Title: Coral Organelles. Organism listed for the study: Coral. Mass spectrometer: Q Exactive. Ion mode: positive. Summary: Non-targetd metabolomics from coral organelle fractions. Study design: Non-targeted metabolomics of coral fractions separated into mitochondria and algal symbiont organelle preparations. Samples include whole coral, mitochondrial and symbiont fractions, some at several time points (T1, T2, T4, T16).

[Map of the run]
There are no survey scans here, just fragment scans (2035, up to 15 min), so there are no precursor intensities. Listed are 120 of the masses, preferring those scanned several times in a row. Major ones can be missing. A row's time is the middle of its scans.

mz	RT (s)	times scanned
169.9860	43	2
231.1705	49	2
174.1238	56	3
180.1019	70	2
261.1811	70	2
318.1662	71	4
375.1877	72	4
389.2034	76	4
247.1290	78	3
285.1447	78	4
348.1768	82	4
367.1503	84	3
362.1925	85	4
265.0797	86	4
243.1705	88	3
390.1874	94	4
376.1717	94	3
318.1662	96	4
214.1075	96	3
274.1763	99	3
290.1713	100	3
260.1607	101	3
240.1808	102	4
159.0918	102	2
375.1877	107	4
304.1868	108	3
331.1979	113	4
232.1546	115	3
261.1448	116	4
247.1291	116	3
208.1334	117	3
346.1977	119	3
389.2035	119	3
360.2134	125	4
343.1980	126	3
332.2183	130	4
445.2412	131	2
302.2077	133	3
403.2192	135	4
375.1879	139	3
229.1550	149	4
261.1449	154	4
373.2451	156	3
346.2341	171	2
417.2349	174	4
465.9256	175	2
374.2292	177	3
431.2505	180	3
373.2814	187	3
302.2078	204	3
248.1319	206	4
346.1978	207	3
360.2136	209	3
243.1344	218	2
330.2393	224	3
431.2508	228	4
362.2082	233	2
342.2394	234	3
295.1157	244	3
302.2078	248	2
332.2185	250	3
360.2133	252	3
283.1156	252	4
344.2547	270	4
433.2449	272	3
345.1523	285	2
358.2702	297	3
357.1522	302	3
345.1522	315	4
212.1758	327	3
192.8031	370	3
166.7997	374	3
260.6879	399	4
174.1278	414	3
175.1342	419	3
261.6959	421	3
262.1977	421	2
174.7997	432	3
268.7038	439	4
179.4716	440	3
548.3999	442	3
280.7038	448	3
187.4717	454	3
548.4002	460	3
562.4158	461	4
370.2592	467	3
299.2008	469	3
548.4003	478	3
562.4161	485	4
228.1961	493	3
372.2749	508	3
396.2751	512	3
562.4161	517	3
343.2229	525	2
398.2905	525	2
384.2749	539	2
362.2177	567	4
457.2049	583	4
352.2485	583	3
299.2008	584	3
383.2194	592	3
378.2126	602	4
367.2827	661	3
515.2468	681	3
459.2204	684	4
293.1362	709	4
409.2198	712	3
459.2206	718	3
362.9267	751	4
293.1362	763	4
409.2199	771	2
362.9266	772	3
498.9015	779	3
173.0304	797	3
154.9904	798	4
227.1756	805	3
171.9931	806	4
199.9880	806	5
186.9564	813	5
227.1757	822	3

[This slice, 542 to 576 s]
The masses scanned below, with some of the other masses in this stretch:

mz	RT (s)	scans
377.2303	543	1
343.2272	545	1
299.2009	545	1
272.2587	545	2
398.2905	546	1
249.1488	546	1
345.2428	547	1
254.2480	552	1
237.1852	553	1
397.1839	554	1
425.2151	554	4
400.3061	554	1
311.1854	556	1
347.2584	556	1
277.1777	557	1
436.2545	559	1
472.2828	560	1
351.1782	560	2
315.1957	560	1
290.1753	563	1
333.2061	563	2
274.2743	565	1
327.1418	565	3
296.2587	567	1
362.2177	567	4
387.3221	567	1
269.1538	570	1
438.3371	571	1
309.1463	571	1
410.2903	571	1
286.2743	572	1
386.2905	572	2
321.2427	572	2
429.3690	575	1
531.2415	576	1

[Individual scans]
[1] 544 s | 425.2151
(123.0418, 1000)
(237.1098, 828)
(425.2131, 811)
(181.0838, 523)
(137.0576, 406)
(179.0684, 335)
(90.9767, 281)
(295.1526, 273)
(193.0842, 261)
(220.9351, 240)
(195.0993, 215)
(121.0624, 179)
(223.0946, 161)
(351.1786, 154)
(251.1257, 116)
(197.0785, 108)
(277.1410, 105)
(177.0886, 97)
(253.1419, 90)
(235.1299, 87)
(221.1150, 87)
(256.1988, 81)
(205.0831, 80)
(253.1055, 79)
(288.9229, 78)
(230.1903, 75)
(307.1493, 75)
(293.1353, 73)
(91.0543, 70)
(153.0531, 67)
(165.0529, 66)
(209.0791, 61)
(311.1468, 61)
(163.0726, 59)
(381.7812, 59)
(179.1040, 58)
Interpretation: Ion C20H34NaO8+, likely [M+Na]+ of C20H34O8; structure open.
Assigned peaks:
- 91.0543 = C7H7+
- 121.0624 = C6H10NaO+
- 123.0418 = C5H8NaO2+
- 137.0576 = C6H10NaO2+
- 153.0531 = C6H10NaO3+
- 163.0726 = C8H12NaO2+
- 165.0529 = C7H10NaO3+
- 177.0886 = C9H14NaO2+
- 179.0684 = C8H12NaO3+
- 179.1040 = C9H16NaO2+
- 181.0838 = C8H14NaO3+
- 193.0842 = C9H14NaO3+
- 195.0993 = C9H16NaO3+
- 197.0785 = C8H14NaO4+
- 205.0831 = C10H14NaO3+
- 209.0791 = C9H14NaO4+
- 221.1150 = C11H18NaO3+
- 223.0946 = C10H16NaO4+
- 235.1299 = C12H20NaO3+ (loss of C8H14O5)
- 237.1098 = C11H18NaO4+ (loss of C9H16O4)
- 251.1257 = C12H20NaO4+ (loss of C8H14O4)
- 253.1055 = C11H18NaO5+ (loss of C9H16O3)
- 253.1419 = C12H22NaO4+ (loss of C8H12O4)
- 277.1410 = C14H22NaO4+ (loss of C6H12O4)
- 293.1353 = C14H22NaO5+ (loss of C6H12O3)
- 295.1526 = C14H24NaO5+ (loss of C6H10O3)
- 311.1468 = C14H24NaO6+ (loss of C6H10O2)
- 351.1786 = C17H28NaO6+ (loss of C3H6O2)
- 425.2131 = C20H34NaO8+ (precursor)

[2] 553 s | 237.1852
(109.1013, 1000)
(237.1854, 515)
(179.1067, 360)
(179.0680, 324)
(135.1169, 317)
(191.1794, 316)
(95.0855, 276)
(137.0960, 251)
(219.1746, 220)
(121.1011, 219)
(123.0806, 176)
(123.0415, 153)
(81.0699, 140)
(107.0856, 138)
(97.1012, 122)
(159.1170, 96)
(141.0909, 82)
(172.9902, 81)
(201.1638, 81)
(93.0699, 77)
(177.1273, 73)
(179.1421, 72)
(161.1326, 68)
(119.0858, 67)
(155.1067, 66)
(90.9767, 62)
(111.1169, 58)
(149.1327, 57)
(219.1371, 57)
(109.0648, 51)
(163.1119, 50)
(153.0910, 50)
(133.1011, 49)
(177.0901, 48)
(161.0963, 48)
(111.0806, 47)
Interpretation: Composition C15H25O2+; not identified further.
Assigned peaks:
- 81.0699 = C6H9+ (loss of C9H16O2)
- 93.0699 = C7H9+ (loss of C8H16O2)
- 95.0855 = C7H11+ (loss of C8H14O2)
- 97.1012 = C7H13+ (loss of C8H12O2)
- 107.0856 = C8H11+ (loss of C7H14O2)
- 109.0648 = C7H9O+ (loss of C8H16O)
- 109.1013 = C8H13+ (loss of C7H12O2)
- 111.0806 = C7H11O+ (loss of C8H14O)
- 111.1169 = C8H15+ (loss of C7H10O2)
- 119.0858 = C9H11+ (loss of C6H14O2)
- 121.1011 = C9H13+ (loss of C6H12O2)
- 123.0806 = C8H11O+ (loss of C7H14O)
- 133.1011 = C10H13+ (loss of C5H12O2)
- 135.1169 = C10H15+ (loss of C5H10O2)
- 137.0960 = C9H13O+ (loss of C6H12O)
- 141.0909 = C8H13O2+ (loss of C7H12)
- 149.1327 = C11H17+ (loss of C4H8O2)
- 153.0910 = C9H13O2+ (loss of C6H12)
- 155.1067 = C9H15O2+ (loss of C6H10)
- 159.1170 = C12H15+
- 161.1326 = C12H17+ (loss of C3H8O2)
- 163.1119 = C11H15O+ (loss of C4H10O)
- 177.1273 = C12H17O+ (loss of C3H8O)
- 179.1067 = C11H15O2+ (loss of C4H10)
- 191.1794 = C14H23+ (loss of CH2O2)
- 201.1638 = C15H21+ (loss of 2 H2O)
- 219.1746 = C15H23O+ (loss of H2O)
- 237.1854 = C15H25O2+ (precursor)

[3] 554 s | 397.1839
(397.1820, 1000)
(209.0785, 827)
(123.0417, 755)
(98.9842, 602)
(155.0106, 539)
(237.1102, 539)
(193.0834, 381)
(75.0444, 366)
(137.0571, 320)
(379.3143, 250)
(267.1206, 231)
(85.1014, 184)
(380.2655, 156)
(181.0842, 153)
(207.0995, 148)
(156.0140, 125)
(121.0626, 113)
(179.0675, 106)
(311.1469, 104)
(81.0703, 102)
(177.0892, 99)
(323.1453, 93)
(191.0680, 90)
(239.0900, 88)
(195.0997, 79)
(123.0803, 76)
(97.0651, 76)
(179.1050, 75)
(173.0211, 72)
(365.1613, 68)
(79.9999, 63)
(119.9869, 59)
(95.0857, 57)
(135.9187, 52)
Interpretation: Ion C18H30NaO8+, likely [M+Na]+ of C18H30O8; structure open.
Assigned peaks:
- 75.0444 = C3H7O2+
- 81.0703 = C6H9+
- 85.1014 = C6H13+
- 95.0857 = C7H11+
- 97.0651 = C6H9O+
- 121.0626 = C6H10NaO+
- 123.0417 = C5H8NaO2+
- 123.0803 = C8H11O+
- 137.0571 = C6H10NaO2+
- 177.0892 = C9H14NaO2+
- 179.0675 = C8H12NaO3+
- 179.1050 = C9H16NaO2+
- 181.0842 = C8H14NaO3+
- 191.0680 = C9H12NaO3+
- 193.0834 = C9H14NaO3+
- 195.0997 = C9H16NaO3+
- 207.0995 = C10H16NaO3+ (loss of C8H14O5)
- 209.0785 = C9H14NaO4+ (loss of C9H16O4)
- 237.1102 = C11H18NaO4+ (loss of C7H12O4)
- 239.0900 = C10H16NaO5+ (loss of C8H14O3)
- 267.1206 = C12H20NaO5+ (loss of C6H10O3)
- 311.1469 = C14H24NaO6+ (loss of C4H6O2)
- 397.1820 = C18H30NaO8+ (precursor)

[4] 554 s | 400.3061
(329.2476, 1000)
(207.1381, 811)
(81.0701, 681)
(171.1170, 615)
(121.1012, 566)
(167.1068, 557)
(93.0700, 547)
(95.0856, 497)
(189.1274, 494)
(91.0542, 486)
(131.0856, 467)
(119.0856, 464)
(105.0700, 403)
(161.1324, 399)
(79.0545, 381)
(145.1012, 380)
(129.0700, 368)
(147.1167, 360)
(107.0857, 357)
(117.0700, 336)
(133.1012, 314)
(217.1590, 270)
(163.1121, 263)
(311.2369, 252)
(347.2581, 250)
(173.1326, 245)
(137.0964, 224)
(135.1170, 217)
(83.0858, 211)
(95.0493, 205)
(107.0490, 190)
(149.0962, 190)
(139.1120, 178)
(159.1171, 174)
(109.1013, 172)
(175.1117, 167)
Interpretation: Composition C22H42NO5+; not identified further.
Assigned peaks:
- 79.0545 = C6H7+
- 81.0701 = C6H9+
- 83.0858 = C6H11+
- 91.0542 = C7H7+
- 93.0700 = C7H9+
- 95.0493 = C6H7O+
- 95.0856 = C7H11+
- 105.0700 = C8H9+
- 107.0490 = C7H7O+
- 107.0857 = C8H11+
- 109.1013 = C8H13+
- 117.0700 = C9H9+
- 119.0856 = C9H11+
- 121.1012 = C9H13+
- 129.0700 = C10H9+
- 131.0856 = C10H11+
- 133.1012 = C10H13+
- 135.1170 = C10H15+
- 137.0964 = C9H13O+
- 139.1120 = C9H15O+
- 145.1012 = C11H13+
- 147.1167 = C11H15+
- 149.0962 = C10H13O+
- 159.1171 = C12H15+
- 161.1324 = C12H17+
- 163.1121 = C11H15O+
- 167.1068 = C10H15O2+
- 171.1170 = C13H15+
- 173.1326 = C13H17+
- 175.1117 = C12H15O+
- 189.1274 = C13H17O+
- 207.1381 = C13H19O2+
- 217.1590 = C15H21O+
- 311.2369 = C22H31O+
- 329.2476 = C22H33O2+
- 347.2581 = C22H35O3+ (loss of 2 H2O + NH3)

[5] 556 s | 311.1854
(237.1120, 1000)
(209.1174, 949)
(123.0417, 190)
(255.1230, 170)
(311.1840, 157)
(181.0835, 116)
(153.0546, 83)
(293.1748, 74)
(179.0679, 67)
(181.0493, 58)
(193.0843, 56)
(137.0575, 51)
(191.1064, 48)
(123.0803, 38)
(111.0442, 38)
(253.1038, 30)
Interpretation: Ion C17H27O5+, likely [M+H]+ of C17H26O5; structure open.
Assigned peaks:
- 153.0546 = C8H9O3+ (loss of C9H18O2)
- 181.0493 = C9H9O4+ (loss of C8H18O)
- 191.1064 = C12H15O2+ (loss of C5H12O3)
- 209.1174 = C12H17O3+ (loss of C5H10O2)
- 237.1120 = C13H17O4+ (loss of C4H10O)
- 255.1230 = C13H19O5+ (loss of C4H8)
- 293.1748 = C17H25O4+ (loss of H2O)
- 311.1840 = C17H27O5+ (precursor)

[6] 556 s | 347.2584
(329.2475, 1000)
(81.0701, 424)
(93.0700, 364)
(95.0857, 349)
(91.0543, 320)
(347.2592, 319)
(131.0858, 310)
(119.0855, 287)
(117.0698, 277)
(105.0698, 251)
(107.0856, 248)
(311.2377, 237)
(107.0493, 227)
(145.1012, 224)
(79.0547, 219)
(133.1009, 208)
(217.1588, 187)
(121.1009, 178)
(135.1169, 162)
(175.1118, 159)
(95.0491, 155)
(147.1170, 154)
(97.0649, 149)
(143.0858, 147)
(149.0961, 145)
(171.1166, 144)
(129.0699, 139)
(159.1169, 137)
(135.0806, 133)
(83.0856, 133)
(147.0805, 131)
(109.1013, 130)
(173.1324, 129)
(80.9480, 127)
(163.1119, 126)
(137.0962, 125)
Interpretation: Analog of 8-[3-oxo-2-[(E)-pent-2-enyl]cyclopenten-1-yl]octanoic acid (CCC=CCC1=C(CCCCCCCC(=O)O)CCC1=O); mass difference +54.0470, +C4H6. (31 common, 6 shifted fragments) Likely C22H34O3, observed as [M+H]+. The scaffold is a hypothesis.
Assigned peaks:
- 79.0547 = C6H7+
- 81.0701 = C6H9+
- 91.0543 = C7H7+
- 93.0700 = C7H9+
- 95.0491 = C6H7O+
- 95.0857 = C7H11+
- 97.0649 = C6H9O+
- 105.0698 = C8H9+
- 107.0493 = C7H7O+
- 107.0856 = C8H11+
- 109.1013 = C8H13+
- 117.0698 = C9H9+
- 119.0855 = C9H11+
- 121.1009 = C9H13+
- 129.0699 = C10H9+
- 131.0858 = C10H11+
- 133.1009 = C10H13+
- 135.0806 = C9H11O+
- 135.1169 = C10H15+
- 137.0962 = C9H13O+
- 143.0858 = C11H11+
- 145.1012 = C11H13+
- 147.0805 = C10H11O+
- 147.1170 = C11H15+
- 149.0961 = C10H13O+ (loss of C12H22O2)
- 159.1169 = C12H15+ (loss of C10H20O3)
- 163.1119 = C11H15O+ (loss of C11H20O2)
- 171.1166 = C13H15+ (loss of C9H20O3)
- 173.1324 = C13H17+ (loss of C9H18O3)
- 175.1118 = C12H15O+ (loss of C10H20O2)
- 217.1588 = C15H21O+ (loss of C7H14O2)
- 311.2377 = C22H31O+ (loss of 2 H2O)
- 329.2475 = C22H33O2+ (loss of H2O)
- 347.2592 = C22H35O3+ (precursor)

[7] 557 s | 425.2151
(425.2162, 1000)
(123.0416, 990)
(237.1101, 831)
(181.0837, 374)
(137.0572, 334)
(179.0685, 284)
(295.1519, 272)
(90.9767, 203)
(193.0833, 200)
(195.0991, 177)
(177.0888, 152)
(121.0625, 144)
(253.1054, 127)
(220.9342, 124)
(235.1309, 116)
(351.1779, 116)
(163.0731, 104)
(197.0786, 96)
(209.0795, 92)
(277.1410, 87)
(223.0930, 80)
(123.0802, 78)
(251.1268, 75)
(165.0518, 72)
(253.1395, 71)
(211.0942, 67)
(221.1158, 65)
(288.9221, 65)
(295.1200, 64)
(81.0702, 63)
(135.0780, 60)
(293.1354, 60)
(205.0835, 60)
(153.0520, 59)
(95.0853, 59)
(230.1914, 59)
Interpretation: Ion C20H34NaO8+, likely [M+Na]+ of C20H34O8; structure open.
Assigned peaks:
- 81.0702 = C6H9+
- 95.0853 = C7H11+
- 121.0625 = C6H10NaO+
- 123.0416 = C5H8NaO2+
- 123.0802 = C8H11O+
- 135.0780 = C7H12NaO+
- 137.0572 = C6H10NaO2+
- 153.0520 = C6H10NaO3+
- 163.0731 = C8H12NaO2+
- 165.0518 = C7H10NaO3+
- 177.0888 = C9H14NaO2+
- 179.0685 = C8H12NaO3+
- 181.0837 = C8H14NaO3+
- 193.0833 = C9H14NaO3+
- 195.0991 = C9H16NaO3+
- 197.0786 = C8H14NaO4+
- 205.0835 = C10H14NaO3+
- 209.0795 = C9H14NaO4+
- 211.0942 = C9H16NaO4+
- 221.1158 = C11H18NaO3+
- 235.1309 = C12H20NaO3+ (loss of C8H14O5)
- 237.1101 = C11H18NaO4+ (loss of C9H16O4)
- 253.1054 = C11H18NaO5+ (loss of C9H16O3)
- 277.1410 = C14H22NaO4+ (loss of C6H12O4)
- 293.1354 = C14H22NaO5+ (loss of C6H12O3)
- 295.1519 = C14H24NaO5+ (loss of C6H10O3)
- 351.1779 = C17H28NaO6+ (loss of C3H6O2)
- 425.2162 = C20H34NaO8+ (precursor)

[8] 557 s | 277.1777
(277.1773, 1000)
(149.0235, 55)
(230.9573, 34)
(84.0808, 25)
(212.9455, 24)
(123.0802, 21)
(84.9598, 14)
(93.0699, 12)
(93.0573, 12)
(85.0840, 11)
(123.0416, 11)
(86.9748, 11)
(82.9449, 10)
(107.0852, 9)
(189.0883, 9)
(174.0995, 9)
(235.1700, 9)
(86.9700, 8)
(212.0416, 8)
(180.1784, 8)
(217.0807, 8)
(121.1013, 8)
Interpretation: Small ions: 123.0802 C8H11O+, 121.1013 C9H13+, 107.0852 C8H11+, 93.0699 C7H9+, 84.0808 C5H10N+.

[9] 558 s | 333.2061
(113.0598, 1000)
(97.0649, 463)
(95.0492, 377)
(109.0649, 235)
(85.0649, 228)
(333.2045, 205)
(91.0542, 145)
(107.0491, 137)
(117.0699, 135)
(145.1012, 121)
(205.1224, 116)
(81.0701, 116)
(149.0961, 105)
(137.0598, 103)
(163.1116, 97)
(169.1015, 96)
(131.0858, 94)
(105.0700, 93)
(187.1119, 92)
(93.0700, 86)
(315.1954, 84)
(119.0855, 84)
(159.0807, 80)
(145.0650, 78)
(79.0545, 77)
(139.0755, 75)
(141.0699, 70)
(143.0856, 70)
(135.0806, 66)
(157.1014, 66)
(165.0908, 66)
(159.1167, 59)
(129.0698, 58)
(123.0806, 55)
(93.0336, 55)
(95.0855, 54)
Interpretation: Ion C20H29O4+, likely [M+H]+ of C20H28O4; structure open.
Assigned peaks:
- 79.0545 = C6H7+
- 81.0701 = C6H9+
- 85.0649 = C5H9O+
- 91.0542 = C7H7+
- 93.0336 = C6H5O+
- 93.0700 = C7H9+
- 95.0492 = C6H7O+
- 95.0855 = C7H11+
- 97.0649 = C6H9O+
- 105.0700 = C8H9+
- 107.0491 = C7H7O+
- 109.0649 = C7H9O+
- 113.0598 = C6H9O2+
- 117.0699 = C9H9+
- 119.0855 = C9H11+
- 123.0806 = C8H11O+
- 129.0698 = C10H9+
- 131.0858 = C10H11+
- 135.0806 = C9H11O+ (loss of C11H18O3)
- 137.0598 = C8H9O2+ (loss of C12H20O2)
- 139.0755 = C8H11O2+ (loss of C12H18O2)
- 141.0699 = C11H9+ (loss of C9H20O4)
- 143.0856 = C11H11+ (loss of C9H18O4)
- 145.0650 = C10H9O+ (loss of C10H20O3)
- 145.1012 = C11H13+ (loss of C9H16O4)
- 149.0961 = C10H13O+ (loss of C10H16O3)
- 157.1014 = C12H13+ (loss of C8H16O4)
- 159.0807 = C11H11O+ (loss of C9H18O3)
- 159.1167 = C12H15+ (loss of C8H14O4)
- 163.1116 = C11H15O+ (loss of C9H14O3)
- 165.0908 = C10H13O2+ (loss of C10H16O2)
- 169.1015 = C13H13+ (loss of C7H16O4)
- 187.1119 = C13H15O+ (loss of C7H14O3)
- 205.1224 = C13H17O2+ (loss of C7H12O2)
- 315.1954 = C20H27O3+ (loss of H2O)
- 333.2045 = C20H29O4+ (precursor)

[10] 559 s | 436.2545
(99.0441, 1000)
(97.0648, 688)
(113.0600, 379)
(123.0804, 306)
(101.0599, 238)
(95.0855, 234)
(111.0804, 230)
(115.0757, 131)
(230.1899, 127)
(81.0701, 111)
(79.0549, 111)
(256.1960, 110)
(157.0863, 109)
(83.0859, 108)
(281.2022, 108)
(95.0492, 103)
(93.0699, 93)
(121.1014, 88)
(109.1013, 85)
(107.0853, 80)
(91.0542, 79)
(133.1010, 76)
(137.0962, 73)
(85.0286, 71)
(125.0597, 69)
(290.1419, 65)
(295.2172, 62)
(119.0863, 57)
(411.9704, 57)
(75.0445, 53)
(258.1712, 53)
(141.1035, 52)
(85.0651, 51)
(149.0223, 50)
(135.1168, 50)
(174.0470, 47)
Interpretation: Ion C20H38NO9+, likely [M+NH4]+ of C20H34O9; structure open.
Assigned peaks:
- 75.0445 = C3H7O2+
- 79.0549 = C6H7+
- 81.0701 = C6H9+
- 83.0859 = C6H11+
- 85.0286 = C4H5O2+
- 85.0651 = C5H9O+
- 91.0542 = C7H7+
- 93.0699 = C7H9+
- 95.0492 = C6H7O+
- 95.0855 = C7H11+
- 97.0648 = C6H9O+
- 99.0441 = C5H7O2+
- 101.0599 = C5H9O2+
- 107.0853 = C8H11+
- 109.1013 = C8H13+
- 111.0804 = C7H11O+
- 113.0600 = C6H9O2+
- 115.0757 = C6H11O2+
- 119.0863 = C9H11+
- 121.1014 = C9H13+
- 123.0804 = C8H11O+
- 125.0597 = C7H9O2+
- 133.1010 = C10H13+
- 135.1168 = C10H15+
- 137.0962 = C9H13O+
- 157.0863 = C8H13O3+
- 230.1899 = C16H24N+
- 258.1712 = C13H24NO4+ (loss of C7H14O5)

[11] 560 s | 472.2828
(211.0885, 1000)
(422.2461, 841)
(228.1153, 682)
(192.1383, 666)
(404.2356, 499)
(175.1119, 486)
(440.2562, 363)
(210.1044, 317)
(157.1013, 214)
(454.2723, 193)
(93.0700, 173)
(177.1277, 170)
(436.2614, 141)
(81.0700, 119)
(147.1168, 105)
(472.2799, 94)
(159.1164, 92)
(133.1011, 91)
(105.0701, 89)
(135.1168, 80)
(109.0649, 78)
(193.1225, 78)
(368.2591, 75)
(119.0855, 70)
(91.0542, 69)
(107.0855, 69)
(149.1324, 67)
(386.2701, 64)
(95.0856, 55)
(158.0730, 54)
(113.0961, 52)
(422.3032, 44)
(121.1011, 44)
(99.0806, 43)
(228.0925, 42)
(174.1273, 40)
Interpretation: Level 4: C24H42NO6P | [M+H]+.
Assigned peaks:
- 81.0700 = C6H9+
- 91.0542 = C7H7+
- 93.0700 = C7H9+
- 95.0856 = C7H11+
- 99.0806 = C6H11O+
- 105.0701 = C8H9+
- 107.0855 = C8H11+
- 109.0649 = C7H9O+
- 113.0961 = C7H13O+
- 119.0855 = C9H11+
- 121.1011 = C9H13+
- 133.1011 = C10H13+
- 135.1168 = C10H15+
- 147.1168 = C11H15+
- 149.1324 = C11H17+
- 157.1013 = C12H13+
- 159.1164 = C12H15+
- 174.1273 = C12H16N+
- 175.1119 = C12H15O+
- 177.1277 = C12H17O+
- 192.1383 = C12H18NO+
- 193.1225 = C12H17O2+
- 368.2591 = C24H34NO2+
- 386.2701 = C24H36NO3+
- 404.2356 = C23H35NO3P+
- 422.2461 = C23H37NO4P+
- 436.2614 = C24H39NO4P+ (loss of 2 H2O)
- 440.2562 = C23H39NO5P+ (loss of CH4O)
- 454.2723 = C24H41NO5P+ (loss of H2O)
- 472.2799 = C24H43NO6P+ (precursor)

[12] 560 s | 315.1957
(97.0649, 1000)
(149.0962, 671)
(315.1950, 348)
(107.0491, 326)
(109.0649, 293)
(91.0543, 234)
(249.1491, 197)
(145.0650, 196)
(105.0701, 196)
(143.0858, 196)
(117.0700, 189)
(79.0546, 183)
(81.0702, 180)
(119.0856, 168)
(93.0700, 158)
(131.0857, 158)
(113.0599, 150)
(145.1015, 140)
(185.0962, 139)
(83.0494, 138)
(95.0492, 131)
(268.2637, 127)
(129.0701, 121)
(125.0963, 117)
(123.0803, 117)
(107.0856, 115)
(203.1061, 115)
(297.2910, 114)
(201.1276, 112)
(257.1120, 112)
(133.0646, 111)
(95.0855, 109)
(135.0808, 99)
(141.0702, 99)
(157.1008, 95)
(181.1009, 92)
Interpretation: Elutes with scan 9, and together they fit one molecule, C20H28O4, as [M+H]+ there and [M+H-H2O]+ here. The ion is then C20H27O3+.
Assigned peaks:
- 79.0546 = C6H7+
- 81.0702 = C6H9+
- 83.0494 = C5H7O+
- 91.0543 = C7H7+
- 93.0700 = C7H9+
- 95.0492 = C6H7O+
- 95.0855 = C7H11+
- 97.0649 = C6H9O+
- 105.0701 = C8H9+
- 107.0491 = C7H7O+
- 107.0856 = C8H11+
- 109.0649 = C7H9O+
- 113.0599 = C6H9O2+
- 117.0700 = C9H9+ (loss of C11H18O3)
- 119.0856 = C9H11+ (loss of C11H16O3)
- 123.0803 = C8H11O+ (loss of C12H16O2)
- 125.0963 = C8H13O+ (loss of C12H14O2)
- 129.0701 = C10H9+ (loss of C10H18O3)
- 131.0857 = C10H11+ (loss of C10H16O3)
- 133.0646 = C9H9O+ (loss of C11H18O2)
- 135.0808 = C9H11O+ (loss of C11H16O2)
- 141.0702 = C11H9+ (loss of C9H18O3)
- 143.0858 = C11H11+ (loss of C9H16O3)
- 145.0650 = C10H9O+ (loss of C10H18O2)
- 145.1015 = C11H13+ (loss of C9H14O3)
- 149.0962 = C10H13O+ (loss of C10H14O2)
- 157.1008 = C12H13+ (loss of C8H14O3)
- 181.1009 = C14H13+ (loss of C6H14O3)
- 185.0962 = C13H13O+ (loss of C7H14O2)
- 201.1276 = C14H17O+ (loss of C6H10O2)
- 203.1061 = C13H15O2+ (loss of C7H12O)
- 249.1491 = C15H21O3+ (loss of C5H6)
- 315.1950 = C20H27O3+ (precursor)

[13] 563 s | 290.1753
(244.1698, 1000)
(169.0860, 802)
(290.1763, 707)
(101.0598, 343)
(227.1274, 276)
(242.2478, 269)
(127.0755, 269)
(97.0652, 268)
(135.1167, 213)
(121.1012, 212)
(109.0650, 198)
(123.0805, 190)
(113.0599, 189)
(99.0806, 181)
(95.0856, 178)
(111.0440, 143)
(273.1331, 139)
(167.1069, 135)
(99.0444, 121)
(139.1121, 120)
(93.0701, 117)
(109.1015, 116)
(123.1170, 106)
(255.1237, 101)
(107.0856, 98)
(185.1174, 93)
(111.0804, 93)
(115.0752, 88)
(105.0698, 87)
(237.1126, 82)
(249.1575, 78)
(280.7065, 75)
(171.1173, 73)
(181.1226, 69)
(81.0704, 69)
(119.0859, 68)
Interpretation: Composition C17H24NO3+; not identified further.
Assigned peaks:
- 81.0704 = C6H9+
- 93.0701 = C7H9+ (loss of C10H15NO3)
- 95.0856 = C7H11+ (loss of C10H13NO3)
- 97.0652 = C6H9O+ (loss of C11H15NO2)
- 99.0444 = C5H7O2+ (loss of C12H17NO)
- 99.0806 = C6H11O+ (loss of C11H13NO2)
- 101.0598 = C5H9O2+ (loss of C12H15NO)
- 105.0698 = C8H9+ (loss of C9H15NO3)
- 107.0856 = C8H11+ (loss of C9H13NO3)
- 109.0650 = C7H9O+ (loss of C10H15NO2)
- 109.1015 = C8H13+ (loss of C9H11NO3)
- 111.0440 = C6H7O2+ (loss of C11H17NO)
- 111.0804 = C7H11O+ (loss of C10H13NO2)
- 113.0599 = C6H9O2+ (loss of C11H15NO)
- 115.0752 = C6H11O2+ (loss of C11H13NO)
- 119.0859 = C9H11+ (loss of C8H13NO3)
- 121.1012 = C9H13+ (loss of C8H11NO3)
- 123.0805 = C8H11O+ (loss of C9H13NO2)
- 123.1170 = C9H15+ (loss of C8H9NO3)
- 127.0755 = C7H11O2+ (loss of C10H13NO)
- 135.1167 = C10H15+ (loss of C7H9NO3)
- 139.1121 = C9H15O+ (loss of C8H9NO2)
- 167.1069 = C10H15O2+ (loss of C7H9NO)
- 169.0860 = C9H13O3+ (loss of C8H11N)
- 171.1173 = C13H15+ (loss of C4H9NO3)
- 181.1226 = C11H17O2+ (loss of C6H7NO)
- 185.1174 = C10H17O3+ (loss of C7H7N)
- 244.1698 = C16H22NO+ (loss of CH2O2)
- 290.1763 = C17H24NO3+ (precursor)

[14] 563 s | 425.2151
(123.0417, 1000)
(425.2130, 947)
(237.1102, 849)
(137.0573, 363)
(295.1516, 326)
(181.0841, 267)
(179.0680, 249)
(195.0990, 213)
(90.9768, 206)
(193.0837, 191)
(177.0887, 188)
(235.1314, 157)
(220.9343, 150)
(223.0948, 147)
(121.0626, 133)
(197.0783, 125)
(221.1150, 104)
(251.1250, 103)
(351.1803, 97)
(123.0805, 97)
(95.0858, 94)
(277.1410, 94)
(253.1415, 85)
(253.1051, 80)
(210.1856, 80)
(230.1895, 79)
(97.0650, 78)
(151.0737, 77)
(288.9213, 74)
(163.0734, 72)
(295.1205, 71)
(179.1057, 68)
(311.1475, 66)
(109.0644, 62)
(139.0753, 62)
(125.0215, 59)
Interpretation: Ion C20H34NaO8+, likely [M+Na]+ of C20H34O8; structure open.
Assigned peaks:
- 95.0858 = C7H11+
- 97.0650 = C6H9O+
- 109.0644 = C7H9O+
- 121.0626 = C6H10NaO+
- 123.0417 = C5H8NaO2+
- 123.0805 = C8H11O+
- 125.0215 = C4H6NaO3+
- 137.0573 = C6H10NaO2+
- 139.0753 = C8H11O2+
- 151.0737 = C7H12NaO2+
- 163.0734 = C8H12NaO2+
- 177.0887 = C9H14NaO2+
- 179.0680 = C8H12NaO3+
- 181.0841 = C8H14NaO3+
- 193.0837 = C9H14NaO3+
- 195.0990 = C9H16NaO3+
- 197.0783 = C8H14NaO4+
- 221.1150 = C11H18NaO3+
- 223.0948 = C10H16NaO4+
- 235.1314 = C12H20NaO3+ (loss of C8H14O5)
- 237.1102 = C11H18NaO4+ (loss of C9H16O4)
- 251.1250 = C12H20NaO4+ (loss of C8H14O4)
- 253.1051 = C11H18NaO5+ (loss of C9H16O3)
- 253.1415 = C12H22NaO4+ (loss of C8H12O4)
- 277.1410 = C14H22NaO4+ (loss of C6H12O4)
- 295.1516 = C14H24NaO5+ (loss of C6H10O3)
- 311.1475 = C14H24NaO6+ (loss of C6H10O2)
- 351.1803 = C19H27O6+
- 425.2130 = C20H34NaO8+ (precursor)

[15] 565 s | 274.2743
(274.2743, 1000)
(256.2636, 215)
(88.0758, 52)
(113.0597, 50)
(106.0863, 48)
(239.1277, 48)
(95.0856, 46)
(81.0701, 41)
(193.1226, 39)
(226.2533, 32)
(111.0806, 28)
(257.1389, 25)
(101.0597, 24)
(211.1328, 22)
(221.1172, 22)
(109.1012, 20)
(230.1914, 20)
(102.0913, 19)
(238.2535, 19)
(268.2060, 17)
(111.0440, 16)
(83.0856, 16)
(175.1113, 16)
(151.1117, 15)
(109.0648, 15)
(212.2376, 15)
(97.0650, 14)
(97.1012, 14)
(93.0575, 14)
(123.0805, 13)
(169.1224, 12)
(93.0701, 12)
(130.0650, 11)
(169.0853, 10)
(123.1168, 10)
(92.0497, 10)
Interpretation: Composition C16H36NO2+; not identified further.
Candidates, with the chance of each:
- Palmitic acid, CCCCCCCCCCCCCCCC(=O)O as [M+NH4]+: 14%
- Lauryldiethanolamine, CCCCCCCCCCCCN(CCO)CCO as [M+H]+: 5%
- none of these: 81%
Assigned peaks:
- 81.0701 = C6H9+
- 83.0856 = C6H11+
- 88.0758 = C4H10NO+ (loss of C12H26O)
- 93.0701 = C7H9+
- 95.0856 = C7H11+
- 97.0650 = C6H9O+
- 97.1012 = C7H13+
- 101.0597 = C5H9O2+
- 102.0913 = C5H12NO+ (loss of C11H24O)
- 106.0863 = C4H12NO2+ (loss of C12H24)
- 109.1012 = C8H13+
- 111.0806 = C7H11O+
- 123.1168 = C9H15+
- 212.2376 = C14H30N+ (loss of C2H6O2)
- 226.2533 = C15H32N+ (loss of CH4O2)
- 238.2535 = C16H32N+ (loss of 2 H2O)
- 256.2636 = C16H34NO+ (loss of H2O)
- 274.2743 = C16H36NO2+ (precursor)

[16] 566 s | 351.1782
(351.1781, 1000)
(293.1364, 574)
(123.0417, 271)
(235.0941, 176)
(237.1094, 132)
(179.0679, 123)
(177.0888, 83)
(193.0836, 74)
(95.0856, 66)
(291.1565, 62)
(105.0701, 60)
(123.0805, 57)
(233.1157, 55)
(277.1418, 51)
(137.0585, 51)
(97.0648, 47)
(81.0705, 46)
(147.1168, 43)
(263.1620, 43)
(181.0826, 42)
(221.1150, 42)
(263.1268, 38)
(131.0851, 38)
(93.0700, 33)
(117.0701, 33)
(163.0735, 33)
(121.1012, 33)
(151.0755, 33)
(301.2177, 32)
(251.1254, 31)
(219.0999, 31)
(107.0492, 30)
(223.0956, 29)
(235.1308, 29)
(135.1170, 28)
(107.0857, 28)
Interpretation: Ion C17H28NaO6+, likely [M+Na]+ of C17H28O6; structure open.
Assigned peaks:
- 81.0705 = C6H9+
- 93.0700 = C7H9+
- 95.0856 = C7H11+
- 97.0648 = C6H9O+
- 105.0701 = C8H9+
- 107.0492 = C7H7O+
- 107.0857 = C8H11+
- 117.0701 = C9H9+
- 121.1012 = C9H13+
- 123.0417 = C5H8NaO2+
- 123.0805 = C8H11O+
- 131.0851 = C10H11+
- 135.1170 = C10H15+
- 147.1168 = C11H15+
- 151.0755 = C9H11O2+
- 163.0735 = C8H12NaO2+ (loss of C9H16O4)
- 177.0888 = C9H14NaO2+ (loss of C8H14O4)
- 179.0679 = C8H12NaO3+ (loss of C9H16O3)
- 193.0836 = C9H14NaO3+ (loss of C8H14O3)
- 219.0999 = C11H16NaO3+ (loss of C6H12O3)
- 221.1150 = C11H18NaO3+ (loss of C6H10O3)
- 233.1157 = C12H18NaO3+ (loss of C5H10O3)
- 235.0941 = C11H16NaO4+ (loss of C6H12O2)
- 235.1308 = C12H20NaO3+ (loss of C5H8O3)
- 237.1094 = C11H18NaO4+ (loss of C6H10O2)
- 251.1254 = C12H20NaO4+ (loss of C5H8O2)
- 263.1620 = C14H24NaO3+ (loss of C3H4O3)
- 277.1418 = C14H22NaO4+ (loss of C3H6O2)
- 291.1565 = C15H24NaO4+ (loss of C2H4O2)
- 293.1364 = C14H22NaO5+ (loss of C3H6O)
- 351.1781 = C17H28NaO6+ (precursor)

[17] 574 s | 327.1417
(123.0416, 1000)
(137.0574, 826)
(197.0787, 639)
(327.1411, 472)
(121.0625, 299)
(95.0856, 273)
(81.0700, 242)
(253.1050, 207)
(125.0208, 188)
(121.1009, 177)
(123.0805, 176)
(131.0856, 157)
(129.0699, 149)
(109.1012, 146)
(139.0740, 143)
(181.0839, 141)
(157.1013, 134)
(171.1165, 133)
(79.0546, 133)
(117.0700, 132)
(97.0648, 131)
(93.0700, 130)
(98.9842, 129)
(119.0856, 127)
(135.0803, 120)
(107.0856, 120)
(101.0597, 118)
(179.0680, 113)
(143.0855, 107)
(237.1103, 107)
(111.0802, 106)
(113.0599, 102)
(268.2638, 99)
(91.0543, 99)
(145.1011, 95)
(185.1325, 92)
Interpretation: Ion C14H24NaO7+, likely [M+Na]+ of C14H24O7; structure open.
Assigned peaks:
- 79.0546 = C6H7+
- 81.0700 = C6H9+
- 91.0543 = C7H7+
- 93.0700 = C7H9+
- 95.0856 = C7H11+
- 97.0648 = C6H9O+
- 101.0597 = C5H9O2+
- 107.0856 = C8H11+
- 109.1012 = C8H13+
- 111.0802 = C7H11O+
- 113.0599 = C6H9O2+
- 117.0700 = C9H9+
- 119.0856 = C9H11+
- 121.0625 = C6H10NaO+
- 121.1009 = C9H13+
- 123.0416 = C5H8NaO2+
- 123.0805 = C8H11O+
- 125.0208 = C4H6NaO3+
- 129.0699 = C10H9+
- 131.0856 = C10H11+
- 135.0803 = C9H11O+
- 137.0574 = C6H10NaO2+ (loss of C8H14O5)
- 139.0740 = C6H12NaO2+ (loss of C8H12O5)
- 143.0855 = C11H11+
- 145.1011 = C11H13+
- 157.1013 = C12H13+
- 171.1165 = C13H15+
- 179.0680 = C8H12NaO3+ (loss of C6H12O4)
- 181.0839 = C8H14NaO3+ (loss of C6H10O4)
- 197.0787 = C8H14NaO4+ (loss of C6H10O3)
- 237.1103 = C11H18NaO4+ (loss of C3H6O3)
- 253.1050 = C11H18NaO5+ (loss of C3H6O2)
- 327.1411 = C14H24NaO7+ (precursor)

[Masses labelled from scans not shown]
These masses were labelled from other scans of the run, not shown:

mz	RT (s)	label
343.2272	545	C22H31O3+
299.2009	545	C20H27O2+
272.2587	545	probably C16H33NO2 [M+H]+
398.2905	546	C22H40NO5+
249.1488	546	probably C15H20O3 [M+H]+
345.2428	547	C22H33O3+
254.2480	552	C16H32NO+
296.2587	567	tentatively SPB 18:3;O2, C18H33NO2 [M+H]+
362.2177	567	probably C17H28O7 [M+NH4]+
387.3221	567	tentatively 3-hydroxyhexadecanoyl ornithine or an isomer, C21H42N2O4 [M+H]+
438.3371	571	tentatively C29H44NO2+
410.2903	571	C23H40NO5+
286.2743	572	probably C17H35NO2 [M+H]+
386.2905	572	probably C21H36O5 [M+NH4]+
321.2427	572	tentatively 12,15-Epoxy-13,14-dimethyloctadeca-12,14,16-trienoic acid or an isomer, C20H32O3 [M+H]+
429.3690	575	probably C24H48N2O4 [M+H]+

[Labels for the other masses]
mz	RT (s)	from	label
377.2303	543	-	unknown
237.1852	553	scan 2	C15H25O2+
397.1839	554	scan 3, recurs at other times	probably C18H30O8 [M+Na]+ (perhaps background, or a peak's tail)
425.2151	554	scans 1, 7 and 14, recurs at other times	probably C20H34O8 [M+Na]+ (perhaps background, or a peak's tail)
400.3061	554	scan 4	C22H42NO5+
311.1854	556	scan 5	probably C17H26O5 [M+H]+
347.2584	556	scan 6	probably C22H34O3 [M+H]+
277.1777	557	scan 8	unknown
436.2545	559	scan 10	probably C20H34O9 [M+NH4]+
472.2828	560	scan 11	probably C24H42NO6P [M+H]+
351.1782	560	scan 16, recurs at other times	probably C17H28O6 [M+Na]+ (perhaps background, or a peak's tail)
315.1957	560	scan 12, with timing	probably [M+H-H2O]+ of the molecule that gives 333.2061 (C20H28O4)
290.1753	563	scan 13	C17H24NO3+
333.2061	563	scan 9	probably C20H28O4 [M+H]+
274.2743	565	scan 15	C16H36NO2+
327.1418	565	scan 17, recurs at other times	probably C14H24O7 [M+Na]+ (perhaps background, or a peak's tail)
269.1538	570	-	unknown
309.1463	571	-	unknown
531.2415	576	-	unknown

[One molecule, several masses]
- At 563 s, 2 masses probably come from one molecule, C20H28O4: 333.2061 [M+H]+ and 315.1957 [M+H-H2O]+.